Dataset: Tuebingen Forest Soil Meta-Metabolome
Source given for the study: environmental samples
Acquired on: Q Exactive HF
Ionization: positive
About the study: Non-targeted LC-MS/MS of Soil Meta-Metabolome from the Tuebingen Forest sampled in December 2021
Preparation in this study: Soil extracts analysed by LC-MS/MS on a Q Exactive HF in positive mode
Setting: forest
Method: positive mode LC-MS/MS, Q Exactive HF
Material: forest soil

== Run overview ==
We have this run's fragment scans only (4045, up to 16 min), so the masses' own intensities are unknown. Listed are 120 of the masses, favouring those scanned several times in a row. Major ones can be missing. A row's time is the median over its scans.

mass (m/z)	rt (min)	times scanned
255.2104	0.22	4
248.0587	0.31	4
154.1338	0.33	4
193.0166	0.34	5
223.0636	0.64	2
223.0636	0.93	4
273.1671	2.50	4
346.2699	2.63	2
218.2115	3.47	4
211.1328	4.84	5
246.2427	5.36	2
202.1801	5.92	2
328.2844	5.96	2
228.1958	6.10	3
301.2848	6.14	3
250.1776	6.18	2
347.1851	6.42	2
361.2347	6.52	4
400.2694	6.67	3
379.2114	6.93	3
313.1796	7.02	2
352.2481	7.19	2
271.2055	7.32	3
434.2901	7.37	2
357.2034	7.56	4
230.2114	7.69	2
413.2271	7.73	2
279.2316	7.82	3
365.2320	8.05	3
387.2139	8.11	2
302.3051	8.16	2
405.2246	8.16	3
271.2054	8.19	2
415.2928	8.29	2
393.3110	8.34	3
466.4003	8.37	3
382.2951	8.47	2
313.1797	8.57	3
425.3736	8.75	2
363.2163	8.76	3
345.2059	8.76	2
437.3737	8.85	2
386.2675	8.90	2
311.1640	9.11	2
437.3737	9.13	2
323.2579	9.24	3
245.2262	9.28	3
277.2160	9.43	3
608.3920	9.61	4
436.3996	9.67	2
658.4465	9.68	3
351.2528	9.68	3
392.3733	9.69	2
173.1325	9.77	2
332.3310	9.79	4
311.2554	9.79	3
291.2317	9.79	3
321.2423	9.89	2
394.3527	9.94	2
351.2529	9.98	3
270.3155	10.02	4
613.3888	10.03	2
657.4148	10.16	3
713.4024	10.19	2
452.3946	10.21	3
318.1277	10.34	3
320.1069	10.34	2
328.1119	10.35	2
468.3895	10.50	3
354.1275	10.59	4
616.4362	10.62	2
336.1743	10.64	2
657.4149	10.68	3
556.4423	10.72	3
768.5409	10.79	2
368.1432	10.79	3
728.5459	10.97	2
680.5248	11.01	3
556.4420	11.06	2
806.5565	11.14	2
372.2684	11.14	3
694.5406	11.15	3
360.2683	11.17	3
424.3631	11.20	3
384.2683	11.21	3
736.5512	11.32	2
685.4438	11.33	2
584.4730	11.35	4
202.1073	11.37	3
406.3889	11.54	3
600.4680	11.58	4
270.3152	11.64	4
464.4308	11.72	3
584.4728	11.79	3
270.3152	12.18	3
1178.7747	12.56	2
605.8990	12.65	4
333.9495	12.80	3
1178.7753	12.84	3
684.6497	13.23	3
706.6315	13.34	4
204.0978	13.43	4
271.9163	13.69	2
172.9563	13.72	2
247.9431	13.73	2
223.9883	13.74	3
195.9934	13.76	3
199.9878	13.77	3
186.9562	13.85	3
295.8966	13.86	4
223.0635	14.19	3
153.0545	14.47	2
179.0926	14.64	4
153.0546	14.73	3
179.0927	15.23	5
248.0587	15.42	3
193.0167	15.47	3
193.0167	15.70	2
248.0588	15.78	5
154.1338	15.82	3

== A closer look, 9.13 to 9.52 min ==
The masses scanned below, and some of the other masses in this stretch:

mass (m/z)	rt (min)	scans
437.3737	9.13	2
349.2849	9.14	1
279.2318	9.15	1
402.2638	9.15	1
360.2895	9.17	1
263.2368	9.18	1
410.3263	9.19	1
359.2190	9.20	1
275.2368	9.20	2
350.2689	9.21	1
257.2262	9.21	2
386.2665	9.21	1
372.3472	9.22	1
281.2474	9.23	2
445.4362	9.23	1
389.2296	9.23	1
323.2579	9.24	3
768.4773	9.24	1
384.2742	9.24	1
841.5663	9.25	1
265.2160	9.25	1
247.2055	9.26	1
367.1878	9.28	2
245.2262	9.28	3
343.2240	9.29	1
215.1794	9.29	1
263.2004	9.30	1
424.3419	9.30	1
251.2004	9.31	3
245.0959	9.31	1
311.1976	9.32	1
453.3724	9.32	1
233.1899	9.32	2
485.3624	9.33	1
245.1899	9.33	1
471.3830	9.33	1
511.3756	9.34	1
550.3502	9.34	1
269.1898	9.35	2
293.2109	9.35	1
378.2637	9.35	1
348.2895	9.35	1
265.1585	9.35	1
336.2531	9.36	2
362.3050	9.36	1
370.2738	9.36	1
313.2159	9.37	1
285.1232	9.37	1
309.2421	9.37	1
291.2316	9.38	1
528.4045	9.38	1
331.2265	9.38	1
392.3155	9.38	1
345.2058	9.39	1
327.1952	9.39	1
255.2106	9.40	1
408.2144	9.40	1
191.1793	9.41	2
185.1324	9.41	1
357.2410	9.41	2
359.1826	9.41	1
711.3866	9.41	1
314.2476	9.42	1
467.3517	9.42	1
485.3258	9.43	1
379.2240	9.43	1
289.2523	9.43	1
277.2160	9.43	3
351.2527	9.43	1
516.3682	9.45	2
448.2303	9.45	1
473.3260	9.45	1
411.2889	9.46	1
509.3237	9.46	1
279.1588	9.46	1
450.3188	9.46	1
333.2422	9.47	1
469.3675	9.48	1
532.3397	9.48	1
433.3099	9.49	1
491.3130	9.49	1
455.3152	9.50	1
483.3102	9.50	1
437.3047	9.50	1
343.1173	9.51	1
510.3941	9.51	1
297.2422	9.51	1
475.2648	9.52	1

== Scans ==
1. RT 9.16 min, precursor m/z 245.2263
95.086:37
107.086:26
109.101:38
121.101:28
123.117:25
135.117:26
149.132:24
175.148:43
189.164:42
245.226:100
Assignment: Composition C18H29+; not identified further. Estimated probability 1.00.
Peak formulas, by exact mass: 95.086: C7H11+ | 107.086: C8H11+ | 109.101: C8H13+ | 123.117: C9H15+ | 135.117: C10H15+ | 149.132: C11H17+ | 175.148: C13H19+ | 189.164: C14H21+ | 245.226: C18H29+ precursor

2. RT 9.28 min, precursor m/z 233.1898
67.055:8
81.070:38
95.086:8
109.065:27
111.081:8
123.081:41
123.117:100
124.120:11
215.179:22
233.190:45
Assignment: Composition C16H25O+; not identified further. Estimated probability 1.00.
Peak formulas, by exact mass: 67.055: C5H7+ | 81.070: C6H9+ | 95.086: C7H11+ | 109.065: C7H9O+ | 111.081: C7H11O+ | 123.081: C8H11O+ | 123.117: C9H15+ | 215.179: C16H23+ | 233.190: C16H25O+ precursor

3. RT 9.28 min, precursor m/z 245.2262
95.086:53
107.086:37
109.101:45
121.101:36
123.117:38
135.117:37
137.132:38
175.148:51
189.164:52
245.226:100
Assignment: Composition C18H29+; not identified further. Estimated probability 1.00.
Peak formulas, by exact mass: 95.086: C7H11+ | 107.086: C8H11+ | 109.101: C8H13+ | 123.117: C9H15+ | 135.117: C10H15+ | 137.132: C10H17+ | 175.148: C13H19+ | 189.164: C14H21+ | 245.226: C18H29+ precursor

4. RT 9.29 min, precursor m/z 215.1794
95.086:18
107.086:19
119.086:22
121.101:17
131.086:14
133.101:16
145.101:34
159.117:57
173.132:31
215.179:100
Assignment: Composition C16H23+; not identified further. Estimated probability 1.00.
Peak formulas, by exact mass: 95.086: C7H11+ | 107.086: C8H11+ | 119.086: C9H11+ | 131.086: C10H11+ | 145.101: C11H13+ | 159.117: C12H15+ | 173.132: C13H17+ | 215.179: C16H23+ precursor

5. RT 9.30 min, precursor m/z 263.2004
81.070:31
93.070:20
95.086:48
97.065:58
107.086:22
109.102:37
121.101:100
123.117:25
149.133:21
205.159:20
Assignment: Composition C17H27O2+; not identified further. Estimated probability 1.00.
Peak formulas, by exact mass: 81.070: C6H9+ | 93.070: C7H9+ | 95.086: C7H11+ | 97.065: C6H9O+ | 107.086: C8H11+ | 109.102: C8H13+ | 123.117: C9H15+ | 149.133: C11H17+ | 205.159: C14H21O+

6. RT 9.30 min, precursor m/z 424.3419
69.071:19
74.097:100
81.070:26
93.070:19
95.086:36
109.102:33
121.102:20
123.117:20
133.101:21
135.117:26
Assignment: Composition C25H46NO4+; not identified further. Estimated probability 0.99.
Peak formulas, by exact mass: 69.071: C5H9+ | 81.070: C6H9+ | 93.070: C7H9+ | 95.086: C7H11+ | 109.102: C8H13+ | 123.117: C9H15+ | 135.117: C10H15+

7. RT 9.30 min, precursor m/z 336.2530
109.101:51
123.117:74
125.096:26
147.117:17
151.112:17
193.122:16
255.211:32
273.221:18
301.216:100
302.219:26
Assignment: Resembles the [M+NH4]+ spectrum of 6-acetyloxy-7-ethenyl-1,4a,7-trimethyl-3,4,4b,5,6,8,10,10a-octahydro-2H-phenanthrene-1-carboxylic acid (C=CC1(C)CC2=CCC3C(C)(C(=O)O)CCCC3(C)C2CC1OC(C)=O, m/z 378.2639); the precursor differs by -C2H2O. So [M+NH4]+ of C20H30O3. The formula is firmer than the structure.
Peak formulas, by exact mass: 109.101: C8H13+ | 123.117: C9H15+ | 125.096: C8H13O+ | 147.117: C11H15+ | 151.112: C10H15O+ | 193.122: C12H17O2+ | 255.211: C19H27+ | 301.216: C20H29O2+

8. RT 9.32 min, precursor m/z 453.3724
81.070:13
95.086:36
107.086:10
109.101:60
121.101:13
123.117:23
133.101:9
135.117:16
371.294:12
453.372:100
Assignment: Composition C31H49O2+; not identified further. Estimated probability 1.00. Class: Prenol lipids.
Peak formulas, by exact mass: 81.070: C6H9+ | 95.086: C7H11+ | 107.086: C8H11+ | 109.101: C8H13+ | 123.117: C9H15+ | 135.117: C10H15+ | 371.294: C25H39O2+ | 453.372: C31H49O2+ precursor

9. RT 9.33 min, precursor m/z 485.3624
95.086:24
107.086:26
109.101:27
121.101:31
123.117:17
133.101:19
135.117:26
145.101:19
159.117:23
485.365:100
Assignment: Composition C31H49O4+; not identified further. Estimated probability 1.00. Class: Prenol lipids.
Peak formulas, by exact mass: 95.086: C7H11+ | 107.086: C8H11+ | 109.101: C8H13+ | 123.117: C9H15+ | 135.117: C10H15+ | 145.101: C11H13+ | 159.117: C12H15+ | 485.365: C31H49O4+ precursor

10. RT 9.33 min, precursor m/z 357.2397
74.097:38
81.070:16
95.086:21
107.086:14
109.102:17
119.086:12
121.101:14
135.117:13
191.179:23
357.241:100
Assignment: Ion formula probably C21H34NaO3+. Another ion of the same compound would help confirm this. Estimated probability 0.77.
Peak formulas, by exact mass: 81.070: C6H9+ | 95.086: C7H11+ | 107.086: C8H11+ | 109.102: C8H13+ | 119.086: C9H11+ | 135.117: C10H15+ | 191.179: C14H23+ | 357.241: C21H34NaO3+ precursor

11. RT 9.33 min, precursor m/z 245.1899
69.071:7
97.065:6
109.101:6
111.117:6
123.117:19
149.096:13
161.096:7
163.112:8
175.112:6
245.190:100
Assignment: Composition C17H25O+; not identified further. Estimated probability 1.00.
Peak formulas, by exact mass: 69.071: C5H9+ | 97.065: C6H9O+ | 109.101: C8H13+ | 111.117: C8H15+ | 123.117: C9H15+ | 149.096: C10H13O+ | 161.096: C11H13O+ | 163.112: C11H15O+ | 175.112: C12H15O+ | 245.190: C17H25O+ precursor

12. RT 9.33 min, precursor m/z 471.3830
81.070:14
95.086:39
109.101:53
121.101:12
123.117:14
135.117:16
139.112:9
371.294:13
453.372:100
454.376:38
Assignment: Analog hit: 3-hydroxy-5-cholestenoic acid | CC(CCCC(C)C1CCC2C3CC=C4CC(O)CCC4(C)C3CCC12C)C(=O)O | [M+H]+ | delta +54.0470 | +C4H6. Formula C31H50O3, [M+H]+. The formula is firmer than the structure.
Peak formulas, by exact mass: 81.070: C6H9+ | 95.086: C7H11+ | 109.101: C8H13+ | 123.117: C9H15+ | 135.117: C10H15+ | 371.294: C25H39O2+ | 453.372: C31H49O2+

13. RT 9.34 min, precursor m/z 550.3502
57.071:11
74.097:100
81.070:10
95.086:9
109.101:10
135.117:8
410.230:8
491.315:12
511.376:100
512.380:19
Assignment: Composition C32H49NNaO5+; not identified further. Another ion of the same compound would help confirm this. Estimated probability 0.96.
Peak formulas, by exact mass: 57.071: C4H9+ | 74.097: C4H12N+ | 81.070: C6H9+ | 95.086: C7H11+ | 109.101: C8H13+ | 135.117: C10H15+ | 410.230: C23H33NNaO4+

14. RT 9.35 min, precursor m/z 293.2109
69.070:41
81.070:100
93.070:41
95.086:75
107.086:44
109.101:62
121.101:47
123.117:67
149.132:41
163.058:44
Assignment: Composition C18H29O3+; not identified further. Estimated probability 1.00.
Peak formulas, by exact mass: 69.070: C5H9+ | 81.070: C6H9+ | 93.070: C7H9+ | 95.086: C7H11+ | 107.086: C8H11+ | 109.101: C8H13+ | 123.117: C9H15+ | 149.132: C11H17+

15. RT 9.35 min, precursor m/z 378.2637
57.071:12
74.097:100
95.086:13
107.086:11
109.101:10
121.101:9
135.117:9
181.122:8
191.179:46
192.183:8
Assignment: Composition C22H36NO4+; not identified further. Estimated probability 1.00.
Peak formulas, by exact mass: 57.071: C4H9+ | 95.086: C7H11+ | 107.086: C8H11+ | 109.101: C8H13+ | 135.117: C10H15+ | 181.122: C11H17O2+ | 191.179: C14H23+

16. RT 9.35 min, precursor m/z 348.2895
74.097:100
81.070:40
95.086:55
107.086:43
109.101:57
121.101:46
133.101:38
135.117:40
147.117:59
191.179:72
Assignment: Composition C22H38NO2+; not identified further. Estimated probability 0.96.
Peak formulas, by exact mass: 74.097: C4H12N+ | 81.070: C6H9+ | 95.086: C7H11+ | 107.086: C8H11+ | 109.101: C8H13+ | 135.117: C10H15+ | 147.117: C11H15+ | 191.179: C14H23+

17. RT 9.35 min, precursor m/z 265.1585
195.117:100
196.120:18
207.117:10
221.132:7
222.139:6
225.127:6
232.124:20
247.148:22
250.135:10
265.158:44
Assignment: Composition C19H21O+; not identified further. Estimated probability 0.99.
Peak formulas, by exact mass: 195.117: C15H15+ | 207.117: C16H15+ | 221.132: C17H17+ | 225.127: C16H17O+ | 232.124: C18H16+• | 247.148: C19H19+ | 265.158: C19H21O+ precursor

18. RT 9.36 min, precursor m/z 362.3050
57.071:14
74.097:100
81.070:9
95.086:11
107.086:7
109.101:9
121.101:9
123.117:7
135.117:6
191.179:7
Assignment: Composition C23H40NO2+; not identified further. Estimated probability 1.00.
Peak formulas, by exact mass: 57.071: C4H9+ | 81.070: C6H9+ | 95.086: C7H11+ | 107.086: C8H11+ | 109.101: C8H13+ | 123.117: C9H15+ | 135.117: C10H15+ | 191.179: C14H23+

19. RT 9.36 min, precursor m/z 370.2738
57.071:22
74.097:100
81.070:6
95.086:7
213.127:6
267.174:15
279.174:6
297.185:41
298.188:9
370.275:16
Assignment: Ion formula probably C24H36NO2+. Estimated probability 0.82.
Peak formulas, by exact mass: 57.071: C4H9+ | 74.097: C4H12N+ | 81.070: C6H9+ | 95.086: C7H11+ | 213.127: C15H17O+ | 267.174: C19H23O+ | 297.185: C20H25O2+ | 370.275: C24H36NO2+ precursor

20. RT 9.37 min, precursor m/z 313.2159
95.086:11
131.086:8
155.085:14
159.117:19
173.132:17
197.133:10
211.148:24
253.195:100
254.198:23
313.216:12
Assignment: Tentatively COC(=O)C1(C)CCCC2(C)c3ccc(C(C)C)cc3C(O)CC12 or a related isomer (C21H30O3, [M+H-H2O]+). Estimated probability 0.50.
Chance of each structure for C21H30O3 [M+H-H2O]+: COC(=O)C1(C)CCCC2(C)c3ccc(C(C)C)cc3C(O)CC12: 0.46 | something else: 0.54
Peak formulas, by exact mass: 95.086: C7H11+ | 131.086: C10H11+ | 155.085: C12H11+ | 159.117: C12H15+ | 173.132: C13H17+ | 197.133: C15H17+ | 211.148: C16H19+ | 253.195: C19H25+ | 313.216: C21H29O2+ precursor

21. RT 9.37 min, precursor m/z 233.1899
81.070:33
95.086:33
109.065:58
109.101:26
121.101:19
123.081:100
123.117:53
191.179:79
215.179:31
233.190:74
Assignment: Composition C16H25O+; not identified further. Estimated probability 1.00.
Peak formulas, by exact mass: 81.070: C6H9+ | 95.086: C7H11+ | 109.065: C7H9O+ | 109.101: C8H13+ | 123.081: C8H11O+ | 123.117: C9H15+ | 191.179: C14H23+ | 215.179: C16H23+ | 233.190: C16H25O+ precursor

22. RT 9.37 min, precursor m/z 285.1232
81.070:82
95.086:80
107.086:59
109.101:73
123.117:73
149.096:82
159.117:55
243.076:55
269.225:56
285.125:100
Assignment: Ion formula probably C16H17N2O3+. Another ion of the same compound would help confirm this. Estimated probability 0.53.
Peak formulas, by exact mass: 81.070: C6H9+ | 95.086: C7H11+ | 107.086: C8H11+ | 109.101: C8H13+ | 149.096: C10H13O+ | 159.117: C12H15+ | 243.076: C13H11N2O3+ | 285.125: C16H17N2O3+ precursor

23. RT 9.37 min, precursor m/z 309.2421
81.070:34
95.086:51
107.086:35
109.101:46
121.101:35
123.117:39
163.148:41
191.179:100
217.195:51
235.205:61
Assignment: Composition C19H33O3+; not identified further. Estimated probability 1.00.
Peak formulas, by exact mass: 81.070: C6H9+ | 95.086: C7H11+ | 107.086: C8H11+ | 109.101: C8H13+ | 123.117: C9H15+ | 163.148: C12H19+ | 191.179: C14H23+ | 217.195: C16H25+ | 235.205: C16H27O+

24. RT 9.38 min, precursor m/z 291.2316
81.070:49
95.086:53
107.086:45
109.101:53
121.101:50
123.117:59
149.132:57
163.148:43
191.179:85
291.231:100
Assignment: Composition C19H31O2+; not identified further. Estimated probability 1.00.
Peak formulas, by exact mass: 81.070: C6H9+ | 95.086: C7H11+ | 107.086: C8H11+ | 109.101: C8H13+ | 123.117: C9H15+ | 149.132: C11H17+ | 163.148: C12H19+ | 191.179: C14H23+ | 291.231: C19H31O2+ precursor

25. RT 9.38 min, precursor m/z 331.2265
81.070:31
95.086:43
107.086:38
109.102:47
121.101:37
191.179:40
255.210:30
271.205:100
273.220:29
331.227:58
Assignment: Appears at about the same time as scan 20, and together they fit one molecule, C21H30O3, as [M+H-H2O]+ there and [M+H]+ here. The ion is then C21H31O3+.
Peak formulas, by exact mass: 81.070: C6H9+ | 95.086: C7H11+ | 107.086: C8H11+ | 109.102: C8H13+ | 191.179: C14H23+ | 255.210: C19H27+ | 271.205: C19H27O+ | 331.227: C21H31O3+ precursor

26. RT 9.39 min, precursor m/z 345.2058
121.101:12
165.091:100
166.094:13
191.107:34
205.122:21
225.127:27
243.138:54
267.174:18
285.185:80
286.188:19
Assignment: Ion C21H29O4+, likely [M+H]+ of C21H28O4; structure open. Estimated probability 0.94. Class: Prenol lipids.
Chance of each structure for C21H28O4 [M+H]+: COC(=O)C12CCCC(C)(C)C1CCC1=C2C(=O)C(=O)C(C(C)C)=C1: 0.05 | COC(=O)C1=C(C)C2CCc3c(O)c(C(C)C)cc(O)c3C2(C)CC1 (in silico): 0.05 | something else: 0.90
Peak formulas, by exact mass: 165.091: C10H13O2+ | 191.107: C12H15O2+ | 205.122: C13H17O2+ | 225.127: C16H17O+ | 243.138: C16H19O2+ | 267.174: C19H23O+ | 285.185: C19H25O2+

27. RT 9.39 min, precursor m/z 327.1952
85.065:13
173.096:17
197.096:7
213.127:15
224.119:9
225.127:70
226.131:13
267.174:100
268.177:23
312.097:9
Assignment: Composition C21H27O3+; not identified further. Estimated probability 1.00.
Chance of each structure: COC(=O)C1(C)CCCC2(C)C1=CC(=O)c1cc(C(C)C)ccc12 as [M+H]+: 0.44 | COC(=O)C1(C)CCCC2(C)c3ccc(C(C)C)cc3C(=O)C(O)C12 as [M+H-H2O]+: 0.16 | something else: 0.40
Peak formulas, by exact mass: 85.065: C5H9O+ | 173.096: C12H13O+ | 197.096: C14H13O+ | 213.127: C15H17O+ | 225.127: C16H17O+ | 267.174: C19H23O+

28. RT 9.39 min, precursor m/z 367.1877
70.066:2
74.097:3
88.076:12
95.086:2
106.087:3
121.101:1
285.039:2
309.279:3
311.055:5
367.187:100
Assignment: By mass alone: 106.087 C4H12NO2+, 95.086 C7H11+, 88.076 C4H10NO+, 70.066 C4H8N+. Often a marker: 70.066 (proline immonium); isomers are possible. Formula: undetermined. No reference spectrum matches.

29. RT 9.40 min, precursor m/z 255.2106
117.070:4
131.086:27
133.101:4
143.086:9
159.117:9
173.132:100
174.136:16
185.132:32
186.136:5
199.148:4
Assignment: Composition C19H27+; not identified further. Estimated probability 1.00.
Chance of each structure: 18-Norabieta-8,11,13-trien-4-ol, CC(C)c1ccc2c(c1)CCC1C(C)(O)CCCC21C as [M+H-H2O]+: 0.38 | C=C1CCCC2(C)c3ccc(C(C)C)cc3CCC12 as [M+H]+: 0.17 | CC1=CCC2(C)c3ccc(C(C)C)cc3CCC2C1 as [M+H]+: 0.04 | something else: 0.41
Peak formulas, by exact mass: 131.086: C10H11+ | 143.086: C11H11+ | 159.117: C12H15+ | 173.132: C13H17+ | 185.132: C14H17+

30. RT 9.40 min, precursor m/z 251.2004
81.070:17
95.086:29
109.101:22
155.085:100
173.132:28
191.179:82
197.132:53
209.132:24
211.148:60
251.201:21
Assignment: Ion C16H27O2+, likely [M+H]+ of C16H26O2; structure open.

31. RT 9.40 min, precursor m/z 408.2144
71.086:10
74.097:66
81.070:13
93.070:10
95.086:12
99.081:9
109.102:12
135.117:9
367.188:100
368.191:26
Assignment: By mass alone: 135.117 C10H15+, 109.102 C8H13+, 99.081 C6H11O+, 95.086 C7H11+, 93.070 C7H9+, 81.070 C6H9+. Formula: undetermined. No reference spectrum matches.

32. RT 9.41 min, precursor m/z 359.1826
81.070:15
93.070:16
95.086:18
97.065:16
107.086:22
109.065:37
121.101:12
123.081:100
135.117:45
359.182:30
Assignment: Ion formula probably C19H28NaO5+. Another ion of the same compound would help confirm this. Estimated probability 0.85.
Peak formulas, by exact mass: 81.070: C6H9+ | 93.070: C7H9+ | 95.086: C7H11+ | 97.065: C6H9O+ | 107.086: C8H11+ | 109.065: C7H9O+ | 123.081: C8H11O+ | 135.117: C10H15+ | 359.182: C19H28NaO5+ precursor

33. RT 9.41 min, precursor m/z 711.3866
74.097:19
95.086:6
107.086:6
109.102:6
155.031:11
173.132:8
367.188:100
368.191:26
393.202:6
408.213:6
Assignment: Appears at about the same time as scan 26, and together they fit one molecule, C21H28O4, as [M+H]+ there and [2M+Na]+ here. The ion is then C42H56NaO8+.
Peak formulas, by exact mass: 95.086: C7H11+ | 107.086: C8H11+ | 109.102: C8H13+ | 155.031: C5H8NaO4+ | 173.132: C13H17+ | 367.188: C21H28NaO4+

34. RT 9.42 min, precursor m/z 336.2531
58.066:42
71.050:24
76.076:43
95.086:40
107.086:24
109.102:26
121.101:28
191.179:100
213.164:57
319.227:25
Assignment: Composition C20H34NO3+; not identified further. Estimated probability 1.00.
Peak formulas, by exact mass: 71.050: C4H7O+ | 95.086: C7H11+ | 107.086: C8H11+ | 109.102: C8H13+ | 191.179: C14H23+ | 319.227: C20H31O3+

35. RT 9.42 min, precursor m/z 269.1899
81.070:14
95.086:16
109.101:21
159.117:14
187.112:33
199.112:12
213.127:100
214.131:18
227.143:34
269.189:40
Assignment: Composition C19H25O+; not identified further. May be an in-source fragment. Estimated probability 1.00.
Peak formulas, by exact mass: 81.070: C6H9+ | 95.086: C7H11+ | 109.101: C8H13+ | 159.117: C12H15+ | 187.112: C13H15O+ | 199.112: C14H15O+ | 213.127: C15H17O+ | 227.143: C16H19O+ | 269.189: C19H25O+ precursor

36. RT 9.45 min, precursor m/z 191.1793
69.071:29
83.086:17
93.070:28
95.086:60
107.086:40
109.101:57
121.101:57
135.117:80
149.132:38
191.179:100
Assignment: Composition C14H23+; not identified further. Estimated probability 1.00.
Peak formulas, by exact mass: 69.071: C5H9+ | 83.086: C6H11+ | 93.070: C7H9+ | 95.086: C7H11+ | 107.086: C8H11+ | 109.101: C8H13+ | 135.117: C10H15+ | 149.132: C11H17+ | 191.179: C14H23+ precursor

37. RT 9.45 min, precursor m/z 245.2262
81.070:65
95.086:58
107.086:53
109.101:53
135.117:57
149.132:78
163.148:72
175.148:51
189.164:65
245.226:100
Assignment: Composition C18H29+; not identified further. Estimated probability 1.00.
Peak formulas, by exact mass: 81.070: C6H9+ | 95.086: C7H11+ | 107.086: C8H11+ | 109.101: C8H13+ | 135.117: C10H15+ | 149.132: C11H17+ | 163.148: C12H19+ | 175.148: C13H19+ | 189.164: C14H21+ | 245.226: C18H29+ precursor

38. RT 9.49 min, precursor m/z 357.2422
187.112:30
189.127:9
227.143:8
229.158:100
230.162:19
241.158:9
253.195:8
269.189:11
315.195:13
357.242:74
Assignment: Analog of 1,4a-dimethyl-9-oxo-7-propan-2-yl-3,4,10,10a-tetrahydro-2H-phenanthrene-1-carboxylic acid (CC(C)c1ccc2c(c1)C(=O)CC1C(C)(C(=O)O)CCCC21C); mass difference +42.0470, +C3H6. That gives C23H32O3 ([M+H]+). The formula is firmer than the structure.
Peak formulas, by exact mass: 187.112: C13H15O+ | 189.127: C13H17O+ | 227.143: C16H19O+ | 229.158: C16H21O+ | 241.158: C17H21O+ | 253.195: C19H25+ | 269.189: C19H25O+ | 315.195: C20H27O3+ | 357.242: C23H33O3+ precursor

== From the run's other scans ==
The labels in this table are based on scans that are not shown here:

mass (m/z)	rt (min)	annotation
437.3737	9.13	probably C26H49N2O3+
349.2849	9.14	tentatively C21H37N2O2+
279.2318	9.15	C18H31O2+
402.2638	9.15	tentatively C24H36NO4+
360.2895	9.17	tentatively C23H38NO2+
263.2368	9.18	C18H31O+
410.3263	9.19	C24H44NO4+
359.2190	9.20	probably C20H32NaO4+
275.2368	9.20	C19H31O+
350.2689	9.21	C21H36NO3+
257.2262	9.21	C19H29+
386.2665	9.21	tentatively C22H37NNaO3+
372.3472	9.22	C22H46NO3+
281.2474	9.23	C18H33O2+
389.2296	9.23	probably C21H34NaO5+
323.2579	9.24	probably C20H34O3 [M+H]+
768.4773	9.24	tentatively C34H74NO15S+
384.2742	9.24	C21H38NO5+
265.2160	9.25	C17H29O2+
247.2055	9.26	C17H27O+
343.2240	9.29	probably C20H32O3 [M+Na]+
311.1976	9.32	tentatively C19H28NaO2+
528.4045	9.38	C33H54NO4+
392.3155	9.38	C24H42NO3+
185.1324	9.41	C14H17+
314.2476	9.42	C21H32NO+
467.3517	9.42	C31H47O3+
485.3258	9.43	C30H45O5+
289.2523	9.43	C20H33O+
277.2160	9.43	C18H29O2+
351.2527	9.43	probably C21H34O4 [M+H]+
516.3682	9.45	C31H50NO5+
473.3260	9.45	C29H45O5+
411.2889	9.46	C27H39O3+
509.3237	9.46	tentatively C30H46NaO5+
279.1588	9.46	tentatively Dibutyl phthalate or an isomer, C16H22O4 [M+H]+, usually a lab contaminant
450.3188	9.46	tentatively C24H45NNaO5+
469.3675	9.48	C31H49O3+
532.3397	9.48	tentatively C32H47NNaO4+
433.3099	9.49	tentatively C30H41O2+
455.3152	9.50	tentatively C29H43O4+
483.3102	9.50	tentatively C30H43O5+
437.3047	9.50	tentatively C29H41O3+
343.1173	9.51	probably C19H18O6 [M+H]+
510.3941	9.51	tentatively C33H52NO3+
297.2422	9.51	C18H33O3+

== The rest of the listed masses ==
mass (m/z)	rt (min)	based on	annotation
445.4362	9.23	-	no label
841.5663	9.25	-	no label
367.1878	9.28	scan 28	no label
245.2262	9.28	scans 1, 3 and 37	C18H29+
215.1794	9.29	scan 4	C16H23+
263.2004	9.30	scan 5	C17H27O2+
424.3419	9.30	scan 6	C25H46NO4+
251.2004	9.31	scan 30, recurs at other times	probably C16H26O2 [M+H]+ (perhaps background, or a peak's tail)
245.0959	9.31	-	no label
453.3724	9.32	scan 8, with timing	probably [M+H-H2O]+ of the molecule that gives 471.3830 (C31H50O3)
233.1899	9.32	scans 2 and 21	C16H25O+
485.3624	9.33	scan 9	C31H49O4+
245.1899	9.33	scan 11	C17H25O+
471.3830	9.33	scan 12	probably C31H50O3 [M+H]+
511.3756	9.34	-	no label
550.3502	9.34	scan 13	probably C32H49NNaO5+
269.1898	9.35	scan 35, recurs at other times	C19H25O+ (perhaps background, or a peak's tail)
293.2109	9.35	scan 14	C18H29O3+
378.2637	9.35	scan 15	C22H36NO4+
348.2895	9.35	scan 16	C22H38NO2+
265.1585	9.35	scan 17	C19H21O+
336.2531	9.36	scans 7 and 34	probably C20H30O3 [M+NH4]+
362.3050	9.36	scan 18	C23H40NO2+
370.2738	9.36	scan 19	tentatively C24H36NO2+
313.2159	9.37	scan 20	tentatively COC(=O)C1(C)CCCC2(C)c3ccc(C(C)C)cc3C(O)CC12 or an isomer, C21H30O3 [M+H-H2O]+
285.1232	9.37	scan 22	tentatively C16H17N2O3+
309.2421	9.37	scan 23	C19H33O3+
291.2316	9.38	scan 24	C19H31O2+
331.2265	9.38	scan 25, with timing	probably [M+H]+ of the molecule that gives 313.2159 (tentatively COC(=O)C1(C)CCCC2(C)c3ccc(C(C)C)cc3C(O)CC12 or an isomer)
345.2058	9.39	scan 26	probably C21H28O4 [M+H]+
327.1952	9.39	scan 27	C21H27O3+
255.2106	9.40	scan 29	C19H27+
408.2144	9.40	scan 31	no label
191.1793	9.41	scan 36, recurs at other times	C14H23+ (perhaps background, or a peak's tail)
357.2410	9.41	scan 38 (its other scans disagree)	probably C23H32O3 [M+H]+
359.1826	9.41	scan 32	tentatively C19H28NaO5+
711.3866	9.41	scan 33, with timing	probably [2M+Na]+ of the molecule that gives 345.2058 (C21H28O4)
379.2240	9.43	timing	probably [M+Na]+ of the molecule that gives 357.2410 (C23H32O3)
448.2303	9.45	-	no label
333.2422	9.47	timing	probably [M+H-H2O]+ of the molecule that gives 351.2527 (C21H34O4)
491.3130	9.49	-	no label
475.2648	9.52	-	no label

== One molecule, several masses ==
- At 9.33 min, 2 masses probably come from one molecule, C31H50O3: 471.3830 [M+H]+ and 453.3724 [M+H-H2O]+.
- At 9.37 min, 2 masses probably come from one molecule, tentatively COC(=O)C1(C)CCCC2(C)c3ccc(C(C)C)cc3C(O)CC12 or an isomer (C21H30O3): 313.2159 [M+H-H2O]+ and 331.2265 [M+H]+.
- At 9.39 min, 2 masses probably come from one molecule, C21H28O4: 345.2058 [M+H]+ and 711.3866 [2M+Na]+.
- At 9.41 min, 2 masses probably come from one molecule, C23H32O3: 357.2410 [M+H]+ and 379.2240 [M+Na]+.
- At 9.43 min, 2 masses probably come from one molecule, C21H34O4: 351.2527 [M+H]+ and 333.2422 [M+H-H2O]+.